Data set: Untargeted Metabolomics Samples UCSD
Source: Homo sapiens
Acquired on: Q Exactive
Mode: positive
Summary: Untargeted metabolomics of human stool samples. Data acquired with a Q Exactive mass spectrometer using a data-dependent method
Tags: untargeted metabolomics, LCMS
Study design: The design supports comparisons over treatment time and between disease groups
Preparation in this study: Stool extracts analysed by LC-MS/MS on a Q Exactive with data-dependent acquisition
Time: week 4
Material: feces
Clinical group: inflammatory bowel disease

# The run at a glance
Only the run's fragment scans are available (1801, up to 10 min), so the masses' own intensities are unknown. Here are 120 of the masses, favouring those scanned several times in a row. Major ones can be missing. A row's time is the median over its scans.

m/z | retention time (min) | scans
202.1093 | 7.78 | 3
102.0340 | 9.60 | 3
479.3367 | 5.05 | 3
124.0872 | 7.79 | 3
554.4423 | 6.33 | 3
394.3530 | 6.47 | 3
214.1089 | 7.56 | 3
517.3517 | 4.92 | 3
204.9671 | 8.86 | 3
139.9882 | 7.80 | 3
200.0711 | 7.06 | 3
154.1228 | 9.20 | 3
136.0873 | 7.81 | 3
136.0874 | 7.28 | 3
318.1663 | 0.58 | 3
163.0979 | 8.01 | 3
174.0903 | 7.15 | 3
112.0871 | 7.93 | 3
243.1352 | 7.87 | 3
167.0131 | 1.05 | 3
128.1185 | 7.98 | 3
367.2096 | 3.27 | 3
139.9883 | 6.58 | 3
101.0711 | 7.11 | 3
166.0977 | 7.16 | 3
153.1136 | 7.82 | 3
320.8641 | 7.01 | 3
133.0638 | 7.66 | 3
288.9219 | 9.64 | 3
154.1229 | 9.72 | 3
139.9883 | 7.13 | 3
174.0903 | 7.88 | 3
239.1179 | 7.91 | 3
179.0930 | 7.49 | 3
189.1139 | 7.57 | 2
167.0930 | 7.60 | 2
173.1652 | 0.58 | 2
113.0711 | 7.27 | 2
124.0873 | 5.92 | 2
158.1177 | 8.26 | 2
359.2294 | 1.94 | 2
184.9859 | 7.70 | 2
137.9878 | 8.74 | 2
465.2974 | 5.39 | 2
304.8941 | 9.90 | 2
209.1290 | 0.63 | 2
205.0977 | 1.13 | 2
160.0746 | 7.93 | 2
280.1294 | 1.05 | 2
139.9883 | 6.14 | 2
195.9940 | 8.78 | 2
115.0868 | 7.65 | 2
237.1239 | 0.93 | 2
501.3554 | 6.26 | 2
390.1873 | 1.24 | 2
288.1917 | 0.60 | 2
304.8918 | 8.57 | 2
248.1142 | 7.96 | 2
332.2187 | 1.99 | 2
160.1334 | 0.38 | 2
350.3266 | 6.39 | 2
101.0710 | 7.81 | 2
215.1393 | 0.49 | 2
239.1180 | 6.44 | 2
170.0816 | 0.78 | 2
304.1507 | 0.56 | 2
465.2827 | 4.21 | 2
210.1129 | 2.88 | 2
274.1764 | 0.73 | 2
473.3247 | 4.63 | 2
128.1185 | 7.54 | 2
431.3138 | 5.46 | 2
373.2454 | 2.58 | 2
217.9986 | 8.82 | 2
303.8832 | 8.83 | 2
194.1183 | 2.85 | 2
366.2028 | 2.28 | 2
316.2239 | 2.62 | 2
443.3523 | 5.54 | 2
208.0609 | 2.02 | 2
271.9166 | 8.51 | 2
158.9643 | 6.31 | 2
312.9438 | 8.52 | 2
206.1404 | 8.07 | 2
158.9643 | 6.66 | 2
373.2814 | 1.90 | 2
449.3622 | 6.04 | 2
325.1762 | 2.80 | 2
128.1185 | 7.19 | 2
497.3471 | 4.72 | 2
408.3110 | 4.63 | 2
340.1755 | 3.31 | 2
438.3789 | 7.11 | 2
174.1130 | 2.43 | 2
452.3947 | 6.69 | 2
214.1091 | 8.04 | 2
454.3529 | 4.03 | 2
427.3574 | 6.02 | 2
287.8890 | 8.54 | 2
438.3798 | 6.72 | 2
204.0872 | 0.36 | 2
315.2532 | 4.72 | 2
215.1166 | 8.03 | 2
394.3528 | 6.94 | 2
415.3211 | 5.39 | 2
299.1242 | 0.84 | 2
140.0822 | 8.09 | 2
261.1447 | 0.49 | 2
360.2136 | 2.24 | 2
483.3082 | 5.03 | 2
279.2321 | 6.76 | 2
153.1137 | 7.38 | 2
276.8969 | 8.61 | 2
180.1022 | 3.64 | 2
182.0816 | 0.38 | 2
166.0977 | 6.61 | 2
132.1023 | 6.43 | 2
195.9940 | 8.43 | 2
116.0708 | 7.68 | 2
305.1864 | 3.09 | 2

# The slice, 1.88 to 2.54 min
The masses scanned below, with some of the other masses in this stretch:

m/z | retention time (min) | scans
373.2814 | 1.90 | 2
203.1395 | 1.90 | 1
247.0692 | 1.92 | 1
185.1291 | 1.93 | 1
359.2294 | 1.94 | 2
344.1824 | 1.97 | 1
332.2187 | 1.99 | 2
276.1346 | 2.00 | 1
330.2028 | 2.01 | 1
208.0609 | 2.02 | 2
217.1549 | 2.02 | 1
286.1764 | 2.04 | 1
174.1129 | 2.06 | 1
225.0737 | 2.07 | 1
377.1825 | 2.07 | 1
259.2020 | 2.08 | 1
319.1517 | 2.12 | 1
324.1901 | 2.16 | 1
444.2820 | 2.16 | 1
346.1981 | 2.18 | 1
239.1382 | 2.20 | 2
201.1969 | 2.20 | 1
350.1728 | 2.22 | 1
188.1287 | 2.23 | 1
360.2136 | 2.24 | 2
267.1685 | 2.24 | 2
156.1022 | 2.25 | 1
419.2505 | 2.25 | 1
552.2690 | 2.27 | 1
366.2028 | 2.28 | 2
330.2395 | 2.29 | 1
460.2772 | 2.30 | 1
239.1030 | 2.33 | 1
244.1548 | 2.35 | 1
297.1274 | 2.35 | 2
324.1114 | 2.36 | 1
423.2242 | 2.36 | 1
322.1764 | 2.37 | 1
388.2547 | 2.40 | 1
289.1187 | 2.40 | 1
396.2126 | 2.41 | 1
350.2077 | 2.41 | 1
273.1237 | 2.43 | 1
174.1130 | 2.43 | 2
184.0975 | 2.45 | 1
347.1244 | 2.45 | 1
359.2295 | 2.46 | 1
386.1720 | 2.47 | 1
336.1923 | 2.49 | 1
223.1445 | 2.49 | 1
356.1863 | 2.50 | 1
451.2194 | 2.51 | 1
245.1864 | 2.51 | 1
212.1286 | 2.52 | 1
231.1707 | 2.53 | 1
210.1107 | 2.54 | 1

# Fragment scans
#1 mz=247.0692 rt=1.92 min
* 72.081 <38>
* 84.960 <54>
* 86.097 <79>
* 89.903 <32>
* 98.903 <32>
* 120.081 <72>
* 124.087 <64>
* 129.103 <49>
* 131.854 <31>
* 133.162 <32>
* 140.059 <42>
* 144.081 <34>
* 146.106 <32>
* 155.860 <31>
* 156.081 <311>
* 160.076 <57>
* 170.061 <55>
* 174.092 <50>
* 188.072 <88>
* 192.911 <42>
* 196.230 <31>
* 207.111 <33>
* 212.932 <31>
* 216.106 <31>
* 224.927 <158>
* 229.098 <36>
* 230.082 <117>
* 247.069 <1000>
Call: Composition C10H12N2NaO4+; not identified further. This ion alone may not settle the call.

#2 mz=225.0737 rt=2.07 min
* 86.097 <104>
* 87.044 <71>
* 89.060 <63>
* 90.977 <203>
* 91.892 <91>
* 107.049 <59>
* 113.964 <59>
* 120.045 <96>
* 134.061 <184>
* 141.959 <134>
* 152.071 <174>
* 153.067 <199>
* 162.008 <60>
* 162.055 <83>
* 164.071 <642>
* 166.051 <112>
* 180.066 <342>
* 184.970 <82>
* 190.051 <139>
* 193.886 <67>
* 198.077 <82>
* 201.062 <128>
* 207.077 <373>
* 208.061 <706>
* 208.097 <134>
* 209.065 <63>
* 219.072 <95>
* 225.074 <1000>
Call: By mass alone: 153.067 C7H9N2O2+, 152.071 C8H10NO2+, 89.060 C4H9O2+, 87.044 C4H7O2+.

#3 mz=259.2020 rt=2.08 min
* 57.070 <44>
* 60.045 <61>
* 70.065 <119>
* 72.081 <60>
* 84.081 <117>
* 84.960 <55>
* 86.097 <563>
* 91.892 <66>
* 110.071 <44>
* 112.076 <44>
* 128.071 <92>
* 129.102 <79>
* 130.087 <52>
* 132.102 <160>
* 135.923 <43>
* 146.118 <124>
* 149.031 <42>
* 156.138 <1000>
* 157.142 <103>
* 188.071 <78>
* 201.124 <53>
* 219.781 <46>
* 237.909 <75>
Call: C13H27N2O3+; most likely C13H26N2O3 as [M+H]+. No structure assigned. Estimated probability 0.81. Likely class: Carboxylic acids and derivatives.
Assigned peaks: m/z 201.124 C9H17N2O3+; m/z 156.138 C9H18NO+; m/z 146.118 C7H16NO2+; m/z 132.102 C6H14NO2+; m/z 130.087 C6H12NO2+; m/z 129.102 C6H13N2O+; m/z 128.071 C6H10NO2+; m/z 112.076 C6H10NO+; m/z 86.097 C5H12N+; m/z 84.081 C5H10N+; m/z 72.081 C4H10N+; m/z 70.065 C4H8N+; m/z 60.045 C2H6NO+; m/z 57.070 C4H9+

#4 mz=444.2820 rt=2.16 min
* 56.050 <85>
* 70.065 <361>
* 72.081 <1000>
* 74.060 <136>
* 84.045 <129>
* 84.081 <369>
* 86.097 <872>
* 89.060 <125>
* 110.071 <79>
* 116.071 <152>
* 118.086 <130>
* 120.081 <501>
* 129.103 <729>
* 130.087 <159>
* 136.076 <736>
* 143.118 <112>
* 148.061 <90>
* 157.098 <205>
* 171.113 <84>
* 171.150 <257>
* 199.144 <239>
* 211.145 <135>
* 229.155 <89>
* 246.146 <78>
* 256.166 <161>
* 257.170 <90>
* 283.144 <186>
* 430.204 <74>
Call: Best ion formula, uncertain: C20H38N5O6+. Estimated probability 0.50.
Assigned peaks: m/z 283.144 C17H19N2O2+; m/z 256.166 C12H22N3O3+; m/z 246.146 C10H20N3O4+; m/z 229.155 C11H21N2O3+; m/z 211.145 C11H19N2O2+; m/z 199.144 C10H19N2O2+; m/z 171.150 C9H19N2O+; m/z 171.113 C8H15N2O2+; m/z 157.098 C7H13N2O2+; m/z 148.061 C5H10NO4+; m/z 143.118 C7H15N2O+; m/z 136.076 C8H10NO+; m/z 130.087 C6H12NO2+; m/z 129.103 C6H13N2O+; m/z 120.081 C8H10N+; m/z 118.086 C5H12NO2+; m/z 116.071 C5H10NO2+; m/z 110.071 C5H8N3+; m/z 89.060 C4H9O2+; m/z 86.097 C5H12N+; m/z 84.081 C5H10N+; m/z 84.045 C4H6NO+; m/z 74.060 C3H8NO+; m/z 72.081 C4H10N+; m/z 70.065 C4H8N+; m/z 56.050 C3H6N+

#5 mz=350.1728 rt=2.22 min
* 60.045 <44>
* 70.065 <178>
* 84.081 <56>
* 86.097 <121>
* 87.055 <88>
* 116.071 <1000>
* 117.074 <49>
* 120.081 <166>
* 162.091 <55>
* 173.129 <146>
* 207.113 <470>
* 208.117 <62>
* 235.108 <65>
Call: [M+H]+ of C17H23N3O5; probably Ser-Phe-Pro, NC(CO)C(=O)NC(Cc1ccccc1)C(=O)N1CCCC1C(=O)O or a near isomer. Estimated probability 0.74. Likely class: Carboxylic acids and derivatives.
Assigned peaks: m/z 235.108 C12H15N2O3+; m/z 207.113 C11H15N2O2+; m/z 173.129 C8H17N2O2+; m/z 162.091 C10H12NO+; m/z 120.081 C8H10N+; m/z 116.071 C5H10NO2+; m/z 87.055 C3H7N2O+; m/z 86.097 C5H12N+; m/z 84.081 C5H10N+; m/z 70.065 C4H8N+; m/z 60.045 C2H6NO+

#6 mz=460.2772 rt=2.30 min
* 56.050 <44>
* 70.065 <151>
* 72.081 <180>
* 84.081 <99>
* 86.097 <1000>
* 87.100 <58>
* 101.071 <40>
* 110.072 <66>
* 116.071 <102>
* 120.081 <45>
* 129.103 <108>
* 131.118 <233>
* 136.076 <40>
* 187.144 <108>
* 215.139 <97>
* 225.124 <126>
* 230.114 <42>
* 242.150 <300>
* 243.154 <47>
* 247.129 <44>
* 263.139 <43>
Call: C20H38N5O7+; most likely C20H37N5O7 as [M+H]+. No structure assigned. Estimated probability 0.96.
Assigned peaks: m/z 247.129 C10H19N2O5+; m/z 242.150 C11H20N3O3+; m/z 230.114 C9H16N3O4+; m/z 225.124 C11H17N2O3+; m/z 215.139 C10H19N2O3+; m/z 187.144 C9H19N2O2+; m/z 136.076 C8H10NO+; m/z 131.118 C6H15N2O+; m/z 129.103 C6H13N2O+; m/z 120.081 C8H10N+; m/z 116.071 C5H10NO2+; m/z 110.072 C5H8N3+; m/z 101.071 C4H9N2O+; m/z 86.097 C5H12N+; m/z 84.081 C5H10N+; m/z 72.081 C4H10N+; m/z 70.065 C4H8N+; m/z 56.050 C3H6N+

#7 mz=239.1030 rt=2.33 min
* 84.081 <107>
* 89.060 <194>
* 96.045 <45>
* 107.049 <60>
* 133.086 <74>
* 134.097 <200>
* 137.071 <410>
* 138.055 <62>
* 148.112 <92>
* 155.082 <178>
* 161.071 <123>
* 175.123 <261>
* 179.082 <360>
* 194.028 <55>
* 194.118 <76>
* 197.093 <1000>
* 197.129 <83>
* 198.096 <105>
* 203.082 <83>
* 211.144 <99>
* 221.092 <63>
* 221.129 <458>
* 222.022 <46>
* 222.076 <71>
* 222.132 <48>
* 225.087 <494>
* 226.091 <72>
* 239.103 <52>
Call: C11H15N2O4+; most likely C11H14N2O4 as [M+H]+. No structure assigned. Estimated probability 0.92.
Assigned peaks: m/z 239.103 precursor; m/z 225.087 C10H13N2O4+; m/z 222.076 C11H12NO4+; m/z 221.092 C11H13N2O3+; m/z 203.082 C11H11N2O2+; m/z 197.093 C9H13N2O3+; m/z 179.082 C9H11N2O2+; m/z 161.071 C9H9N2O+; m/z 155.082 C7H11N2O2+; m/z 148.112 C10H14N+; m/z 138.055 C7H8NO2+; m/z 137.071 C7H9N2O+; m/z 134.097 C9H12N+; m/z 107.049 C7H7O+; m/z 96.045 C5H6NO+; m/z 89.060 C4H9O2+; m/z 84.081 C5H10N+

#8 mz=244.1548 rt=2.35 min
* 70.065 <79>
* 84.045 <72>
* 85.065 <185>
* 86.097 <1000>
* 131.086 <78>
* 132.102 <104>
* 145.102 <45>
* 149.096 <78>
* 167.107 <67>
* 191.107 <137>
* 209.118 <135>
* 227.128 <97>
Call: Composition C12H22NO4+; not identified further. Estimated probability 0.99.
Assigned peaks: m/z 227.128 C12H19O4+; m/z 209.118 C12H17O3+; m/z 191.107 C12H15O2+; m/z 167.107 C10H15O2+; m/z 149.096 C10H13O+; m/z 145.102 C11H13+; m/z 131.086 C10H11+; m/z 85.065 C5H9O+

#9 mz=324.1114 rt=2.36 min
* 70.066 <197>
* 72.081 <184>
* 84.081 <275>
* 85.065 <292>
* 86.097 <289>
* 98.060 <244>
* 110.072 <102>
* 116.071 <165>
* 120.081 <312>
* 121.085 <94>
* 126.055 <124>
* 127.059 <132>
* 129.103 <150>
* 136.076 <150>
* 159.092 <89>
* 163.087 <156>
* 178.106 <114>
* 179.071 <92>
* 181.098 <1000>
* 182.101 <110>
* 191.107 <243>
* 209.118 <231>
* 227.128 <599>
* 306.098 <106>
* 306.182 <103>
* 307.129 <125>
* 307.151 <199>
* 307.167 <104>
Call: Composition C12H22NO7S+; not identified further. This scan alone may not settle the call. Estimated probability 0.93.
Assigned peaks: m/z 227.128 C12H19O4+; m/z 179.071 C10H11O3+; m/z 127.059 C7H11S+; m/z 85.065 C5H9O+

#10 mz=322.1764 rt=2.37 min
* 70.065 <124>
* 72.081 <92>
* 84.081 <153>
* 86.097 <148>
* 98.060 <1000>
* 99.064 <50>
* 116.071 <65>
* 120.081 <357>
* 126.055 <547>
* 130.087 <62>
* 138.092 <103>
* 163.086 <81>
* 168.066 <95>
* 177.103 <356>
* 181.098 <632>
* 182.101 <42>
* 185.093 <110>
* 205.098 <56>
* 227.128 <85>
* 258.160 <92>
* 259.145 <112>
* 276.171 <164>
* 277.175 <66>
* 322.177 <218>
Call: C16H24N3O4+; most likely C16H23N3O4 as [M+H]+. No structure assigned. Estimated probability 0.97.
Possible structures for C16H23N3O4 [M+H]+ (probability): 10% Gly-Phe-Val, CC(C)C(NC(=O)C(Cc1ccccc1)NC(=O)CN)C(=O)O; 90% none of these
Assigned peaks: m/z 322.177 precursor; m/z 276.171 C15H22N3O2+; m/z 259.145 C15H19N2O2+; m/z 258.160 C15H20N3O+; m/z 227.128 C12H19O4+; m/z 205.098 C11H13N2O2+; m/z 185.093 C8H13N2O3+; m/z 181.098 C9H13N2O2+; m/z 177.103 C10H13N2O+; m/z 168.066 C8H10NO3+; m/z 163.086 C9H11N2O+; m/z 138.092 C8H12NO+; m/z 130.087 C6H12NO2+; m/z 126.055 C6H8NO2+; m/z 120.081 C8H10N+; m/z 116.071 C5H10NO2+; m/z 98.060 C5H8NO+; m/z 86.097 C5H12N+; m/z 84.081 C5H10N+; m/z 72.081 C4H10N+; m/z 70.065 C4H8N+

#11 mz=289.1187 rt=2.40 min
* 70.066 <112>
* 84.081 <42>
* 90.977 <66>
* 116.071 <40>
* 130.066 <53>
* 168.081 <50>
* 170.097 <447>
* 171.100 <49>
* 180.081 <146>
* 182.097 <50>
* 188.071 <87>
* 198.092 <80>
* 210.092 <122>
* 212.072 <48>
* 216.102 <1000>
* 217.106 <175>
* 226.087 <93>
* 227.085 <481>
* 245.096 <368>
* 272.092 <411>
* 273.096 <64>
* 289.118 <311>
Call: C15H17N2O4+; most likely C15H16N2O4 as [M+H]+. No structure assigned. Estimated probability 0.98. Likely class: Harmala alkaloids.
Possible structures for C15H16N2O4 [M+H]+ (probability): 50% O=C(O)CCC1NC(C(=O)O)Cc2c1[nH]c1ccccc21; 5% O=C(O)CCC1(C(=O)O)NCCc2c1[nH]c1ccccc21; 45% none of these
Assigned peaks: m/z 289.118 precursor; m/z 272.092 C15H14NO4+; m/z 226.087 C14H12NO2+; m/z 216.102 C13H14NO2+; m/z 212.072 C13H10NO2+; m/z 210.092 C14H12NO+; m/z 198.092 C13H12NO+; m/z 188.071 C11H10NO2+; m/z 182.097 C13H12N+; m/z 180.081 C13H10N+; m/z 170.097 C12H12N+; m/z 168.081 C12H10N+; m/z 130.066 C9H8N+; m/z 116.071 C5H10NO2+; m/z 84.081 C5H10N+; m/z 70.066 C4H8N+

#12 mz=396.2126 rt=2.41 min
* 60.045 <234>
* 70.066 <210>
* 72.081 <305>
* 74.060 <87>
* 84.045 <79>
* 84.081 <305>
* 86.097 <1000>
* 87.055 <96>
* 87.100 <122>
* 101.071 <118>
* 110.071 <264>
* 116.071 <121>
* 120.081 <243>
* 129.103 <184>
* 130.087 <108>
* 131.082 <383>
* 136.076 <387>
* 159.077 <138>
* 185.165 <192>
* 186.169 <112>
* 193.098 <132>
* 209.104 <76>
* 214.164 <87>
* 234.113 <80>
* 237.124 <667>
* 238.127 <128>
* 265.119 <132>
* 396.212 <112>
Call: [M+H]+ of C19H29N3O6; a weak lead is Thr-Tyr-Ile, CCC(C)C(NC(=O)C(Cc1ccc(O)cc1)NC(=O)C(N)C(C)O)C(=O)O or something close to it. Estimated probability 0.52.
Assigned peaks: m/z 396.212 precursor; m/z 265.119 C13H17N2O4+; m/z 237.124 C12H17N2O3+; m/z 234.113 C13H16NO3+; m/z 193.098 C10H13N2O2+; m/z 185.165 C10H21N2O+; m/z 159.077 C6H11N2O3+; m/z 136.076 C8H10NO+; m/z 131.082 C5H11N2O2+; m/z 130.087 C6H12NO2+; m/z 129.103 C6H13N2O+; m/z 120.081 C8H10N+; m/z 116.071 C5H10NO2+; m/z 110.071 C5H8N3+; m/z 101.071 C4H9N2O+; m/z 87.055 C3H7N2O+; m/z 86.097 C5H12N+; m/z 84.081 C5H10N+; m/z 84.045 C4H6NO+; m/z 74.060 C3H8NO+; m/z 72.081 C4H10N+; m/z 70.066 C4H8N+; m/z 60.045 C2H6NO+

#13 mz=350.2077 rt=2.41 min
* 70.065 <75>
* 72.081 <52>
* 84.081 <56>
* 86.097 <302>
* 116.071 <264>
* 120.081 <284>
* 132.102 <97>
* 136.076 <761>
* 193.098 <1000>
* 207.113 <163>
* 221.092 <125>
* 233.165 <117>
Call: C18H28N3O4+; most likely C18H27N3O4 as [M+H]+. No structure assigned. Estimated probability 0.97.
Assigned peaks: m/z 233.165 C14H21N2O+; m/z 221.092 C11H13N2O3+; m/z 207.113 C11H15N2O2+; m/z 193.098 C10H13N2O2+; m/z 136.076 C8H10NO+; m/z 132.102 C6H14NO2+; m/z 120.081 C8H10N+; m/z 116.071 C5H10NO2+; m/z 86.097 C5H12N+; m/z 84.081 C5H10N+; m/z 72.081 C4H10N+; m/z 70.065 C4H8N+

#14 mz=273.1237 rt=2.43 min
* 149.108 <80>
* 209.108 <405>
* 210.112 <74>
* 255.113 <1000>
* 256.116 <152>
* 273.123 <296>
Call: C15H17N2O3+; most likely C15H16N2O3 as [M+H]+. No structure assigned. Estimated probability 0.78. Likely class: Carboxylic acids and derivatives.
Assigned peaks: m/z 273.123 precursor; m/z 255.113 C15H15N2O2+; m/z 209.108 C14H13N2+; m/z 149.108 C9H13N2+

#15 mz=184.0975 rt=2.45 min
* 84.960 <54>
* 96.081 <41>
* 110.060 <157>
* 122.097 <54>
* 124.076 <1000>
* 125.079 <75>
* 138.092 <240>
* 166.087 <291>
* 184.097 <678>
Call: C9H14NO3+; most likely C9H13NO3 as [M+H]+. No structure assigned. Estimated probability 0.92.
Possible structures for C9H13NO3 [M+H]+ (probability): 7% CC1(C)OC(=O)C2C(=O)NCCC21; 4% O=C(O)CC12CCCN1C(=O)CC2 (in silico); 89% none of these
Assigned peaks: m/z 184.097 precursor; m/z 166.087 C9H12NO2+; m/z 138.092 C8H12NO+; m/z 124.076 C7H10NO+; m/z 122.097 C8H12N+; m/z 110.060 C6H8NO+; m/z 96.081 C6H10N+

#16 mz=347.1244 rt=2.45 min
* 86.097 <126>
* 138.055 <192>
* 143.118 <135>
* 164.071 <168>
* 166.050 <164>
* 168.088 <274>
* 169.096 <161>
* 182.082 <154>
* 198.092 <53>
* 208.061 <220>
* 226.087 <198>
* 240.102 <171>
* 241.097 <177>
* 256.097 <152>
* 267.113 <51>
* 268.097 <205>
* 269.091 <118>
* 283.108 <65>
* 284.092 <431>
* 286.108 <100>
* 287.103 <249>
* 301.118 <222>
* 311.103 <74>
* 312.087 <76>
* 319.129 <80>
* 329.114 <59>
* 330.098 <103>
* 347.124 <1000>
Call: Composition C17H19N2O6+; not identified further. Estimated probability 0.99.
Assigned peaks: m/z 347.124 precursor; m/z 330.098 C17H16NO6+; m/z 329.114 C17H17N2O5+; m/z 319.129 C16H19N2O5+; m/z 312.087 C17H14NO5+; m/z 311.103 C17H15N2O4+; m/z 301.118 C16H17N2O4+; m/z 287.103 C15H15N2O4+; m/z 286.108 C16H16NO4+; m/z 284.092 C16H14NO4+; m/z 283.108 C16H15N2O3+; m/z 268.097 C16H14NO3+; m/z 267.113 C16H15N2O2+; m/z 256.097 C15H14NO3+; m/z 241.097 C14H13N2O2+; m/z 240.102 C15H14NO2+; m/z 226.087 C14H12NO2+; m/z 208.061 C10H10NO4+; m/z 198.092 C13H12NO+; m/z 182.082 C9H12NO3+; m/z 166.050 C8H8NO3+; m/z 164.071 C9H10NO2+; m/z 138.055 C7H8NO2+; m/z 86.097 C5H12N+

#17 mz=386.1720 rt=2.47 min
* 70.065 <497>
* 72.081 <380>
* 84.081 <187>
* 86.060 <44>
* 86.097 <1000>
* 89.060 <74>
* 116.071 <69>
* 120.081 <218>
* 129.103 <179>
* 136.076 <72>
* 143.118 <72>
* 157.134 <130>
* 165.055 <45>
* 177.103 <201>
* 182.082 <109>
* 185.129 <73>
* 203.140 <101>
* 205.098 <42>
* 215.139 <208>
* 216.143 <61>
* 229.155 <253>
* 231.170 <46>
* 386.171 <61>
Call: Best ion formula, uncertain: C20H24N3O5+. This ion alone may not settle the call. Estimated probability 0.82.
Assigned peaks: m/z 386.171 precursor; m/z 215.139 C10H19N2O3+; m/z 205.098 C11H13N2O2+; m/z 185.129 C9H17N2O2+; m/z 182.082 C9H12NO3+; m/z 177.103 C10H13N2O+; m/z 165.055 C9H9O3+; m/z 157.134 C8H17N2O+; m/z 143.118 C7H15N2O+; m/z 136.076 C8H10NO+; m/z 129.103 C6H13N2O+; m/z 120.081 C8H10N+; m/z 116.071 C5H10NO2+; m/z 86.097 C5H12N+; m/z 86.060 C4H8NO+; m/z 84.081 C5H10N+; m/z 72.081 C4H10N+; m/z 70.065 C4H8N+

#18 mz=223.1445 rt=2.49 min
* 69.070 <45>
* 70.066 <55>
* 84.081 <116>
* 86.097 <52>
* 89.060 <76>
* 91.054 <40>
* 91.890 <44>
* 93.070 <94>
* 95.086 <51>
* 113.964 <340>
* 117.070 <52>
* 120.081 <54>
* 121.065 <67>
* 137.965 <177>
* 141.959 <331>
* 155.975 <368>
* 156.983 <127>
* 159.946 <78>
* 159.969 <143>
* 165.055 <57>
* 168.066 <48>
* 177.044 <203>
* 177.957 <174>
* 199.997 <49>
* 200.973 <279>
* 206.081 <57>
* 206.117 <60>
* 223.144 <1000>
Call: Precursor loses NH3 to 206.117. By mass alone: 121.065 C8H9O+, 120.081 C8H10N+, 117.070 C9H9+, 95.086 C7H11+, 93.070 C7H9+, 91.054 C7H7+, 89.060 C4H9O2+, 86.097 C5H12N+, 84.081 C5H10N+, 70.066 C4H8N+, 69.070 C5H9+. Often a marker: 89.060 (polyethylene glycol unit), 84.081 (lysine or pipecolate immonium); isomers are possible.

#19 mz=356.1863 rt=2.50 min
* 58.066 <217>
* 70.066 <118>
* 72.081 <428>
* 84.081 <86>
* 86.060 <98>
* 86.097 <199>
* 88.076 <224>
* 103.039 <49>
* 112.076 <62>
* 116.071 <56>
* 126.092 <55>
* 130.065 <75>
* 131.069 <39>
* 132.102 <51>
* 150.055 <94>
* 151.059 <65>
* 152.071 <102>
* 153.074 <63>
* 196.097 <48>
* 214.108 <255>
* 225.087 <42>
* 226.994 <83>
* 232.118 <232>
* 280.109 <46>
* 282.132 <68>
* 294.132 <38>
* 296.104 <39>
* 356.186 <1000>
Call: Composition C21H26NO4+; not identified further. Estimated probability 0.97.
Assigned peaks: m/z 356.186 precursor; m/z 280.109 C18H16O3+•; m/z 214.108 C10H16NO4+; m/z 196.097 C10H14NO3+; m/z 152.071 C8H10NO2+; m/z 150.055 C8H8NO2+; m/z 132.102 C6H14NO2+; m/z 130.065 C9H8N+; m/z 126.092 C7H12NO+; m/z 116.071 C5H10NO2+; m/z 112.076 C6H10NO+; m/z 103.039 C4H7O3+; m/z 88.076 C4H10NO+; m/z 86.097 C5H12N+; m/z 86.060 C4H8NO+; m/z 84.081 C5H10N+; m/z 72.081 C4H10N+; m/z 70.066 C4H8N+; m/z 58.066 C3H8N+

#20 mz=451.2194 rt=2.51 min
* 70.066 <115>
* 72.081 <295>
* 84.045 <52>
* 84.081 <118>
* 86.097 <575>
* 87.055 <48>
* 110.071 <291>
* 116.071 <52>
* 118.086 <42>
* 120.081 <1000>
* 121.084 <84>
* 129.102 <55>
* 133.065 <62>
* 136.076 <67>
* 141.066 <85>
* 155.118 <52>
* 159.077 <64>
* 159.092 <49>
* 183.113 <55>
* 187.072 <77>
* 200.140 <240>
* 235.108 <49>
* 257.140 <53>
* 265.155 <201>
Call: C21H31N4O7+; most likely C21H30N4O7 as [M+H]+. No structure assigned. Estimated probability 0.90. Likely class: Polypeptides. This scan alone may not settle the call.
Possible structures for C21H30N4O7 [M+H]+ (probability): 9% CCC(C)C(NC(=O)C(CC(=O)O)NC(=O)CNC(=O)C(N)Cc1ccccc1)C(=O)O (in silico); 3% CC(C)CC(NC(=O)C(CC(=O)O)NC(=O)CNC(=O)C(N)Cc1ccccc1)C(=O)O (in silico); 88% none of these
Assigned peaks: m/z 265.155 C14H21N2O3+; m/z 235.108 C12H15N2O3+; m/z 200.140 C9H18N3O2+; m/z 187.072 C7H11N2O4+; m/z 183.113 C9H15N2O2+; m/z 159.092 C10H11N2+; m/z 159.077 C6H11N2O3+; m/z 155.118 C8H15N2O+; m/z 141.066 C6H9N2O2+; m/z 136.076 C8H10NO+; m/z 133.065 C9H9O+; m/z 129.102 C6H13N2O+; m/z 120.081 C8H10N+; m/z 118.086 C5H12NO2+; m/z 116.071 C5H10NO2+; m/z 110.071 C5H8N3+; m/z 87.055 C3H7N2O+; m/z 86.097 C5H12N+; m/z 84.081 C5H10N+; m/z 84.045 C4H6NO+; m/z 72.081 C4H10N+; m/z 70.066 C4H8N+

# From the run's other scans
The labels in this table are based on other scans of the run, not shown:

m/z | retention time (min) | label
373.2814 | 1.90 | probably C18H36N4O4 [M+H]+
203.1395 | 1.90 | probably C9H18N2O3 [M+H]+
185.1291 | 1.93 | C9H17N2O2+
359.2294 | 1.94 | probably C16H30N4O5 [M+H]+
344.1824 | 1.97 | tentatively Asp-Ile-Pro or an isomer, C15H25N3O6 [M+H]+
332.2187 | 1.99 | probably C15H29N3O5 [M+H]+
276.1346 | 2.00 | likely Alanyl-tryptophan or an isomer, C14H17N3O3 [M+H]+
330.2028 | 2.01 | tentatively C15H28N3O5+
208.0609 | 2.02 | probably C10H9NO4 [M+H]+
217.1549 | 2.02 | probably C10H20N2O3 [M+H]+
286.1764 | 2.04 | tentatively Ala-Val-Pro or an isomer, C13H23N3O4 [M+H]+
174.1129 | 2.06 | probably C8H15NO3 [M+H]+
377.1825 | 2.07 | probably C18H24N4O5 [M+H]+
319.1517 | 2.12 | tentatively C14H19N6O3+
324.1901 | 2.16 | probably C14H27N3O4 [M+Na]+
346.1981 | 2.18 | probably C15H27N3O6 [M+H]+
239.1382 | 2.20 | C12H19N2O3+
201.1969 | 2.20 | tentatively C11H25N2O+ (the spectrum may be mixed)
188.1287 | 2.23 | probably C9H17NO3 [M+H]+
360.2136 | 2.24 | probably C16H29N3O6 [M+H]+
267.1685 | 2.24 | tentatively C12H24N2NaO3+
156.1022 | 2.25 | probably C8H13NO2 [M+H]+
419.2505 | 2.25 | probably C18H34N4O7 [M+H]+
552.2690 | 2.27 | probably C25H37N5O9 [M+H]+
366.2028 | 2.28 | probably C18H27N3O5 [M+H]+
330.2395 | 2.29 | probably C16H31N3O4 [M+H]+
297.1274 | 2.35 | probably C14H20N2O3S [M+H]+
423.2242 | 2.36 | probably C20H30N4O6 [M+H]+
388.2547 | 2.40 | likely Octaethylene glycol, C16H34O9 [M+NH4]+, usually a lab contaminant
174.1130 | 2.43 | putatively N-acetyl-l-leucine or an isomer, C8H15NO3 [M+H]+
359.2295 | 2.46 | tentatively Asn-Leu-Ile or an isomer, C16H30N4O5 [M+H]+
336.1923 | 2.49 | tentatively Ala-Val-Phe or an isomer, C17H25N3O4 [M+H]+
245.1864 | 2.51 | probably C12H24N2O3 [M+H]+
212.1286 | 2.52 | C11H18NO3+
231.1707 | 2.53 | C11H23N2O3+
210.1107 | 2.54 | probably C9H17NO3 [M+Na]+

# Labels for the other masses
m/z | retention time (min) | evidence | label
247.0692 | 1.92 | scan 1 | probably C10H12N2NaO4+
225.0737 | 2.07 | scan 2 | unknown
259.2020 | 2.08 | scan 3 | probably C13H26N2O3 [M+H]+
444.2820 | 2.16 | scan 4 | tentatively C20H38N5O6+
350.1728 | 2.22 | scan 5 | likely Ser-Phe-Pro or an isomer, C17H23N3O5 [M+H]+
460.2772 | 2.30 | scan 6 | probably C20H37N5O7 [M+H]+
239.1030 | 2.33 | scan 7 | probably C11H14N2O4 [M+H]+
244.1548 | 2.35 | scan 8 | C12H22NO4+
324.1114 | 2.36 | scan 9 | probably C12H22NO7S+
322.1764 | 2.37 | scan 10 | probably C16H23N3O4 [M+H]+
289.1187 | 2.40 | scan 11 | probably C15H16N2O4 [M+H]+
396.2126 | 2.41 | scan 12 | tentatively Thr-Tyr-Ile or an isomer, C19H29N3O6 [M+H]+
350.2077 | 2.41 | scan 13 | probably C18H27N3O4 [M+H]+
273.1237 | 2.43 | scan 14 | probably C15H16N2O3 [M+H]+
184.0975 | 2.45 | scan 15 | probably C9H13NO3 [M+H]+
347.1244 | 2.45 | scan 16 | C17H19N2O6+
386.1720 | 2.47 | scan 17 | tentatively C20H24N3O5+
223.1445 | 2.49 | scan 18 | unknown
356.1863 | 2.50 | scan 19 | C21H26NO4+
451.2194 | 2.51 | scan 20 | probably C21H30N4O7 [M+H]+